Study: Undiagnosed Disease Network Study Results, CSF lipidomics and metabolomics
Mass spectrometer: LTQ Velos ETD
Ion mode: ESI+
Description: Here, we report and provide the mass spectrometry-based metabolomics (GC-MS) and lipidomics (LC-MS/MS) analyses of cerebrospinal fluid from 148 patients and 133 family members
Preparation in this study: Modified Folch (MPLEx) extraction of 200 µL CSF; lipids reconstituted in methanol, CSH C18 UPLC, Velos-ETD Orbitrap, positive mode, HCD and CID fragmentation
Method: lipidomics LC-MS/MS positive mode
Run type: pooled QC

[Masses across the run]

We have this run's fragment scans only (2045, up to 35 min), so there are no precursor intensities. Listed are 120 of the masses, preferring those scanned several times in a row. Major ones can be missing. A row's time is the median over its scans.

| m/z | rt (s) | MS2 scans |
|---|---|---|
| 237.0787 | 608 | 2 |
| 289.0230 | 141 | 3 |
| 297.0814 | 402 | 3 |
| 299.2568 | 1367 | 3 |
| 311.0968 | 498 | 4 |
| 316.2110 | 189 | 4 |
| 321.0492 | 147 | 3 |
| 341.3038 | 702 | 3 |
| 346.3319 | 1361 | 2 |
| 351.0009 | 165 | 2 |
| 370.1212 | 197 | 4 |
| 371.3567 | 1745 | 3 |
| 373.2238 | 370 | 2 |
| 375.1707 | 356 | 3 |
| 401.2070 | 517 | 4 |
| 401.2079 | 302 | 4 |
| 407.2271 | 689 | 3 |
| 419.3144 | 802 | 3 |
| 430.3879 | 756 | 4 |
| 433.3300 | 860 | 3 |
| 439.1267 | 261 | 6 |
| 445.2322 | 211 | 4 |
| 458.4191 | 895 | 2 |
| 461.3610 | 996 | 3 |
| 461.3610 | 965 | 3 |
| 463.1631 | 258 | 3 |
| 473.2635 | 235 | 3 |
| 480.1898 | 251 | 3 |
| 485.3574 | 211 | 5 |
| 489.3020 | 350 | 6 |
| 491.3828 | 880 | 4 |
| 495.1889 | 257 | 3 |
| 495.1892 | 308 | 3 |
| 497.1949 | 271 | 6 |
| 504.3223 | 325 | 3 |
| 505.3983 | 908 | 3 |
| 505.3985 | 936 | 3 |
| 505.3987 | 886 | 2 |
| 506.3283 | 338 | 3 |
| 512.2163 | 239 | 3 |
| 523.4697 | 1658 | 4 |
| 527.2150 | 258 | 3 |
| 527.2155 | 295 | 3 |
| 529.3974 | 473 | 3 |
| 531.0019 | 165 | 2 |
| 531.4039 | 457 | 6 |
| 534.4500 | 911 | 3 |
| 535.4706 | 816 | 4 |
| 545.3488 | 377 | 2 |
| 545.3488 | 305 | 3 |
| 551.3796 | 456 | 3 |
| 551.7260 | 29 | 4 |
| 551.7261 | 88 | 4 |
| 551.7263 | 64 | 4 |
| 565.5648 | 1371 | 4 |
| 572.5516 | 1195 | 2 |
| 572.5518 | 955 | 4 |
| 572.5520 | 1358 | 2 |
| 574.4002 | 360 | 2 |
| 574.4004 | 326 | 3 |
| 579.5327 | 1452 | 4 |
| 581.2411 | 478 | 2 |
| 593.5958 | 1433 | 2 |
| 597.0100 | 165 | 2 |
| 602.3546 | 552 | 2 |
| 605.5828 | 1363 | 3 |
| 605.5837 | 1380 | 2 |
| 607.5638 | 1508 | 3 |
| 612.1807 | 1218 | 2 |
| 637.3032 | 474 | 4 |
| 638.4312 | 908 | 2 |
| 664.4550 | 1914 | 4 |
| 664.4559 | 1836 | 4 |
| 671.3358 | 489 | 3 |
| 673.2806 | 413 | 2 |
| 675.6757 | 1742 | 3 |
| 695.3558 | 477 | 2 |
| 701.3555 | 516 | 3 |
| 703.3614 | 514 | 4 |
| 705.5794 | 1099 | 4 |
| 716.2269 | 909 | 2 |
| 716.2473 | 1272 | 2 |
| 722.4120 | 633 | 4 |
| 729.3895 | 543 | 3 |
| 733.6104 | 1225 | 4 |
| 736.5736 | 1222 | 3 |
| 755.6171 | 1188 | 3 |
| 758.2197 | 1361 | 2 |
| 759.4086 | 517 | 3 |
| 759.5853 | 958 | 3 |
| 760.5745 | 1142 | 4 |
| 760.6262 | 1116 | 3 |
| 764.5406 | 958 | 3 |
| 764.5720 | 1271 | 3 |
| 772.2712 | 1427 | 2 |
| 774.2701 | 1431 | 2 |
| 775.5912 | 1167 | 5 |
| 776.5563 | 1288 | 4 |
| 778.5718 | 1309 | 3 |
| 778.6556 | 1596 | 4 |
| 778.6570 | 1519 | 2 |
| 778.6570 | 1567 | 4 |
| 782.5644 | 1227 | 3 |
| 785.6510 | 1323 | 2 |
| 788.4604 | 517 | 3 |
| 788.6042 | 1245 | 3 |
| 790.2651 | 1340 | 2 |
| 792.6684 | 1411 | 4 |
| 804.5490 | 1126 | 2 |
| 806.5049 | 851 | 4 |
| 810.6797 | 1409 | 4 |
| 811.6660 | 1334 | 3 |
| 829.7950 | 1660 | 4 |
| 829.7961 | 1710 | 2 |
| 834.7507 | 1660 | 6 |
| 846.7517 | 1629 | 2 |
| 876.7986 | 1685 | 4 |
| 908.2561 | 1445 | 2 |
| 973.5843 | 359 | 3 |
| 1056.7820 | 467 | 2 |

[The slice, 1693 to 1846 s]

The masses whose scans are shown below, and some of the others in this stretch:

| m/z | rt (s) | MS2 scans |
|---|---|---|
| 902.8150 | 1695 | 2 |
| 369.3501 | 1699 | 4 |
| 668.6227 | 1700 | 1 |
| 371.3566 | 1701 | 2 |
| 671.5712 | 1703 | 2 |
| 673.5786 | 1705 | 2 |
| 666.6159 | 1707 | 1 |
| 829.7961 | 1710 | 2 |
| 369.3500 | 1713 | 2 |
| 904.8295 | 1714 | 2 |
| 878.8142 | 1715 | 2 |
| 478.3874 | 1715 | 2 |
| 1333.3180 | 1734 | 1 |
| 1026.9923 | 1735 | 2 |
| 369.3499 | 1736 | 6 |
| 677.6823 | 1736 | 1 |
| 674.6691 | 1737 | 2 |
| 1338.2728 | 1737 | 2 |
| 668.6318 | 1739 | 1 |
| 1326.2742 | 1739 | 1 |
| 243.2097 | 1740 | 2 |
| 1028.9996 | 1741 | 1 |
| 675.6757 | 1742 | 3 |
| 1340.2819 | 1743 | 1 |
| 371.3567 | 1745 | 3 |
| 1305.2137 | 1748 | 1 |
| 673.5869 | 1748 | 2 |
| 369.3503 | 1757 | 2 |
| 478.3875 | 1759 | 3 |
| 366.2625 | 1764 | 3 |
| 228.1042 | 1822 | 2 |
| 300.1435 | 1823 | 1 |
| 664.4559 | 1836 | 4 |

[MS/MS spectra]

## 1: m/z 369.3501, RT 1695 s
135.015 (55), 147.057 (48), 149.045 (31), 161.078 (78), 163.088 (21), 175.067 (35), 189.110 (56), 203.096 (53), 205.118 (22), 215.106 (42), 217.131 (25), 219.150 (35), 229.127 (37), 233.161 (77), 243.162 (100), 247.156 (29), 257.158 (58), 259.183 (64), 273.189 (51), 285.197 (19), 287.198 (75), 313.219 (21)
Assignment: Composition C27H45+; not identified further. This scan alone may not settle the call. Much of the strong signal is not assigned to this ion.

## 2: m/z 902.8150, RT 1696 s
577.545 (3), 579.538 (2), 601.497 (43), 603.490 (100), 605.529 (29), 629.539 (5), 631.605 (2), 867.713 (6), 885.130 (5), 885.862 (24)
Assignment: Ion formula probably C57H108NO6+. This scan alone may not settle the call.

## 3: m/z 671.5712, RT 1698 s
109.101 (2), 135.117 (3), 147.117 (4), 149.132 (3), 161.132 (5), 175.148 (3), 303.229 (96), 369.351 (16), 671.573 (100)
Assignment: Tentatively the lipid CE 18:2 (C45H76O2, [M+Na]+). Confidence 0.58.
Peak assignments:
m/z 147.117 C11H15+
m/z 161.132 C12H17+
m/z 303.229 C18H32NaO2+
m/z 369.351 C27H45+
m/z 671.573 C45H76NaO2+ precursor

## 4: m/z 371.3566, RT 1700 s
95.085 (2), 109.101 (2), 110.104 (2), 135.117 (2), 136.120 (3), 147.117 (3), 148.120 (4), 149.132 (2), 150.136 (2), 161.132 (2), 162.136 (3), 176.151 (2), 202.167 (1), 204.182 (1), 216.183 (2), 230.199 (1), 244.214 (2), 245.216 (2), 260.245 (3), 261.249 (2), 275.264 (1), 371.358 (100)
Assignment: Ion formula probably C27H45+. What was isolated is the M+2 isotope of that ion.

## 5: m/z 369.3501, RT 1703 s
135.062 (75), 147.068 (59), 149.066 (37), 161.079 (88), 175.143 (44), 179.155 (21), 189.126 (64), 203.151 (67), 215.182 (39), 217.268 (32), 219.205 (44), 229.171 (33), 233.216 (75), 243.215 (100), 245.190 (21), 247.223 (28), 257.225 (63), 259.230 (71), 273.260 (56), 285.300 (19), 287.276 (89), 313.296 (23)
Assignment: Composition C27H45+; not identified further. This scan alone may not settle the call. Much of the strong signal is not assigned to this ion.

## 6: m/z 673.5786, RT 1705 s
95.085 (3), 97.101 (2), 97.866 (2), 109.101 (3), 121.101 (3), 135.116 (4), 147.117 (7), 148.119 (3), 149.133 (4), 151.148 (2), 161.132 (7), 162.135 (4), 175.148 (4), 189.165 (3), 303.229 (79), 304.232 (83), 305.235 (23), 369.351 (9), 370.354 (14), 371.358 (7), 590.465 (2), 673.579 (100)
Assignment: Ion formula probably C45H76NaO2+. What was isolated is the M+2 isotope of that ion.

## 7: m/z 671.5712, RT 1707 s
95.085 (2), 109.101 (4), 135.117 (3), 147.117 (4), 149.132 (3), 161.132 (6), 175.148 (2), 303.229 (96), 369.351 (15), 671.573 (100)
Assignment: Tentatively the lipid CE 18:2 (C45H76O2, [M+Na]+). Confidence 0.58.
Peak assignments:
m/z 147.117 C11H15+
m/z 161.132 C12H17+
m/z 303.229 C18H32NaO2+
m/z 369.351 C27H45+
m/z 671.573 C45H76NaO2+ precursor

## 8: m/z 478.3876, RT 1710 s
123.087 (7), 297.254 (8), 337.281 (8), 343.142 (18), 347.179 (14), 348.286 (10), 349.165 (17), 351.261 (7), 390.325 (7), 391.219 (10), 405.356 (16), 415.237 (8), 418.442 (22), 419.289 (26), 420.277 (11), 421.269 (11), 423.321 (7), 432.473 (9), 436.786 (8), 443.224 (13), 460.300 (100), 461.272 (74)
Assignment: Ion formula probably C29H52NO4+. This scan alone may not settle the call. Much of the strong signal is not assigned to this ion.

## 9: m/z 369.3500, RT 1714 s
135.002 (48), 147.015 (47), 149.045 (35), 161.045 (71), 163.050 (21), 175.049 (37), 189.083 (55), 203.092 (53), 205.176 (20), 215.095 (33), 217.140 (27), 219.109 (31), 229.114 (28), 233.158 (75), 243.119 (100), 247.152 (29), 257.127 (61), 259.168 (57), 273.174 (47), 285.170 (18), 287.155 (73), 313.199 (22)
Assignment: Ion formula probably C27H45+. This scan alone may not settle the call. Much of the strong signal is not assigned to this ion.

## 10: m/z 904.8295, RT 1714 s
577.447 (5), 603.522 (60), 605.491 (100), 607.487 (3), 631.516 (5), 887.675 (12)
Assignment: Composition C57H110NO6+; not identified further. This scan alone may not settle the call. Much of the strong signal is not assigned to this ion.

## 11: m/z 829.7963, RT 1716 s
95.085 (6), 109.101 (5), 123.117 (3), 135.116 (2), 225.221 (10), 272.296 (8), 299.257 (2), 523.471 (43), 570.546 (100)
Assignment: Small ions: 109.101 C8H13+, 95.085 C7H11+.

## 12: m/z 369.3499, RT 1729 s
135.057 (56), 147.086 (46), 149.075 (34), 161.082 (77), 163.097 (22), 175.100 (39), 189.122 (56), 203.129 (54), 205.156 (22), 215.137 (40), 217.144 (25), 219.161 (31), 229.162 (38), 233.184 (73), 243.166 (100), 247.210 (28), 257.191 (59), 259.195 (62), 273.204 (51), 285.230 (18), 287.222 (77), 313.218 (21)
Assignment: Composition C27H45+; not identified further. This scan alone may not settle the call. Much of the strong signal is not assigned to this ion.

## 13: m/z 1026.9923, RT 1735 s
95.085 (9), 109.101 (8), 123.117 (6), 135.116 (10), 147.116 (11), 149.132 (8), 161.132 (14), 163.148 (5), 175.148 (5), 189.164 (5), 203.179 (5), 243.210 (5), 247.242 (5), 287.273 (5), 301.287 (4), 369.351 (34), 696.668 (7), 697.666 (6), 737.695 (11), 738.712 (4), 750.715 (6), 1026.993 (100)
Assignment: Small ions: 163.148 C12H19+, 161.132 C12H17+, 149.132 C11H17+, 147.116 C11H15+, 135.116 C10H15+, 123.117 C9H15+, 109.101 C8H13+, 95.085 C7H11+.

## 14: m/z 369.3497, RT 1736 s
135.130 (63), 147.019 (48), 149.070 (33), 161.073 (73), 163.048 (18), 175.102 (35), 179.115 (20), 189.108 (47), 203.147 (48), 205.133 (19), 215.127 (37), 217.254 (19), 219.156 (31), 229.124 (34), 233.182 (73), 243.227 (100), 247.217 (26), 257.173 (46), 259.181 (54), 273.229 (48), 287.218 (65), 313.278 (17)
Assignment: Composition C27H45+; not identified further. This scan alone may not settle the call. Much of the strong signal is not assigned to this ion.

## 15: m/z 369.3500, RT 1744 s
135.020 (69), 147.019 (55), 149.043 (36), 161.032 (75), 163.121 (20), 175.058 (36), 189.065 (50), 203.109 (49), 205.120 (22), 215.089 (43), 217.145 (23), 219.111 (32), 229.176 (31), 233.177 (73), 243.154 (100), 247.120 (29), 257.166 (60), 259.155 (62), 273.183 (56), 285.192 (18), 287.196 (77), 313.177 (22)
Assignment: Composition C27H45+; not identified further. This scan alone may not settle the call. Much of the strong signal is not assigned to this ion.

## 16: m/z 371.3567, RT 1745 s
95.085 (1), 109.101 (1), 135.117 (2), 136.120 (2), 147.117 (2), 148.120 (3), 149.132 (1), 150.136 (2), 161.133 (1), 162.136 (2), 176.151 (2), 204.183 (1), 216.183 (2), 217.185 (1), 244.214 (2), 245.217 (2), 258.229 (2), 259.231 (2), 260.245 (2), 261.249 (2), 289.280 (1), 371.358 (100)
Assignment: Small ions: 161.133 C12H17+, 149.132 C11H17+, 147.117 C11H15+, 135.117 C10H15+, 109.101 C8H13+, 95.085 C7H11+.

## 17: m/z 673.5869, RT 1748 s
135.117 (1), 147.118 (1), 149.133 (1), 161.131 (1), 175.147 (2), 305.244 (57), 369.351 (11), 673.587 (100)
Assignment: C45H78NaO2+; most likely C45H78O2 as [M+Na]+. No structure assigned. Confidence 0.81.
Peak assignments:
m/z 305.244 C18H34NaO2+
m/z 369.351 C27H45+
m/z 673.587 C45H78NaO2+ precursor

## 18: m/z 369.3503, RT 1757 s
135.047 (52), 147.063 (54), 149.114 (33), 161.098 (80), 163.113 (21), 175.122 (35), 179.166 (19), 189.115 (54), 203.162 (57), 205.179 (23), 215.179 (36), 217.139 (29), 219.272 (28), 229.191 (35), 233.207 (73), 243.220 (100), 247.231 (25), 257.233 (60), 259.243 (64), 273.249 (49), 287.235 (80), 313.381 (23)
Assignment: Ion formula probably C27H45+. This scan alone may not settle the call. Much of the strong signal is not assigned to this ion.

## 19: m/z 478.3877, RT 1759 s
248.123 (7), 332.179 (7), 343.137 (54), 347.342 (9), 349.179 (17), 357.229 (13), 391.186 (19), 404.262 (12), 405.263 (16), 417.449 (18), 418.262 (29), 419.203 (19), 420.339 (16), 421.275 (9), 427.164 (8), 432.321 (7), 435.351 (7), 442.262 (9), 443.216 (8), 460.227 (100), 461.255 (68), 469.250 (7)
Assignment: Ion formula probably C29H52NO4+. Much of the strong signal is not assigned to this ion.

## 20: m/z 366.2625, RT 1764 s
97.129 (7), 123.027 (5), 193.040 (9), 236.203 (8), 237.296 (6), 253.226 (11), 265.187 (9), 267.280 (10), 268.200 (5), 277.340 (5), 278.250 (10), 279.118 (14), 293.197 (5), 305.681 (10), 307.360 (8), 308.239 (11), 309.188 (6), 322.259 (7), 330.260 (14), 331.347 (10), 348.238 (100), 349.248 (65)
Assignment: Ion formula probably C21H36NO4+. This scan alone may not settle the call. Much of the strong signal is not assigned to this ion.

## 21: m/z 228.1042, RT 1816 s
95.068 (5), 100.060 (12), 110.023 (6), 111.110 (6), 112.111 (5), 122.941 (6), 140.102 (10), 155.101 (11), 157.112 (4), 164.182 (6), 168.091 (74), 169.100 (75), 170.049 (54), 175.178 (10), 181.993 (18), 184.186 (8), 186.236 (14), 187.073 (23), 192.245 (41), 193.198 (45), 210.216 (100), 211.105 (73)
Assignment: Small ions: 110.023 C5H4NO2+.

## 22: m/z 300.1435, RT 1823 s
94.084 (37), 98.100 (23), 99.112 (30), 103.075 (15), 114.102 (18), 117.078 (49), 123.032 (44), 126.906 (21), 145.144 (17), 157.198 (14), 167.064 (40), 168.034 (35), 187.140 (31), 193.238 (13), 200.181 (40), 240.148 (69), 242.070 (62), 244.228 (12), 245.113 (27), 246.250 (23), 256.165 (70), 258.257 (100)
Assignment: Small ions: 145.144 C6H17N4+, 114.102 C5H12N3+, 103.075 C5H11O2+.

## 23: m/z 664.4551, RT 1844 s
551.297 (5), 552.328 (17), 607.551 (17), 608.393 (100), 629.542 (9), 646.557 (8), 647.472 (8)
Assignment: Ion formula probably C42H64O4P+. What was isolated is the M+1 isotope of that ion.

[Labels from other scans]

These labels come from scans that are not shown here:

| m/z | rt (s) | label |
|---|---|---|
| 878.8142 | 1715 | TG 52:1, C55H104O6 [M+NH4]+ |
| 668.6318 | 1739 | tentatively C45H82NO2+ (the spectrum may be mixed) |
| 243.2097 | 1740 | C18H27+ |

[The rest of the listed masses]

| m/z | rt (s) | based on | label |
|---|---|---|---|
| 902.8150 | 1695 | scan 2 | tentatively C57H108NO6+ |
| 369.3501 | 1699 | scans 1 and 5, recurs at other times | probably C27H45+ (the spectrum may be mixed) (perhaps background, or a peak's tail) |
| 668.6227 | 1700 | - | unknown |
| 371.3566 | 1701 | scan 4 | perhaps an isotope peak of C27H45+ |
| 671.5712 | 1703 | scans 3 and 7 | tentatively CE 18:2, C45H76O2 [M+Na]+ |
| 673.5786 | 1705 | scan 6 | perhaps an isotope peak of C45H76NaO2+ |
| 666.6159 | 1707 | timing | probably [M+NH4]+ of the molecule that gives 671.5712 (tentatively CE 18:2) |
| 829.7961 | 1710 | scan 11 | unknown |
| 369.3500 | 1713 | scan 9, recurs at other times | tentatively C27H45+ (the spectrum may be mixed) (perhaps background, or a peak's tail) |
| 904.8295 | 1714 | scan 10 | probably C57H110NO6+ (the spectrum may be mixed) |
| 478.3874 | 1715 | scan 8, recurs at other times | tentatively C29H52NO4+ (the spectrum may be mixed) (perhaps background, or a peak's tail) |
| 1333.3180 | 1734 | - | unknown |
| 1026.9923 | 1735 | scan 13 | unknown |
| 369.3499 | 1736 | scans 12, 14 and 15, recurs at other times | probably C27H45+ (the spectrum may be mixed) (perhaps background, or a peak's tail) |
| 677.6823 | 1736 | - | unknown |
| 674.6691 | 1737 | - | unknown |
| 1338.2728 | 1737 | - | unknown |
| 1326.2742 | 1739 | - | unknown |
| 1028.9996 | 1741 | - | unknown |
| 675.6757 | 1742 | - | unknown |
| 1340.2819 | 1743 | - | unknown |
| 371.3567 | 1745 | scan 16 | unknown |
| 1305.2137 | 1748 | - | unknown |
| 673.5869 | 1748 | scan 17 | probably C45H78O2 [M+Na]+ |
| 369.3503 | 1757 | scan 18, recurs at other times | tentatively C27H45+ (the spectrum may be mixed) (perhaps background, or a peak's tail) |
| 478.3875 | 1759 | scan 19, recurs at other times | tentatively C29H52NO4+ (the spectrum may be mixed) (perhaps background, or a peak's tail) |
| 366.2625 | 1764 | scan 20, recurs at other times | tentatively C21H36NO4+ (the spectrum may be mixed) (perhaps background, or a peak's tail) |
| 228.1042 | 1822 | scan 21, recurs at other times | unknown (perhaps background, or a peak's tail) |
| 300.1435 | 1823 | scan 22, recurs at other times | unknown (perhaps background, or a peak's tail) |
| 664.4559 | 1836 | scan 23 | perhaps an isotope peak of C42H64O4P+ |

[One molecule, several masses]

- At 1703 s, 2 masses probably come from one molecule, tentatively CE 18:2 (C45H76O2): 671.5712 [M+Na]+ and 666.6159 [M+NH4]+.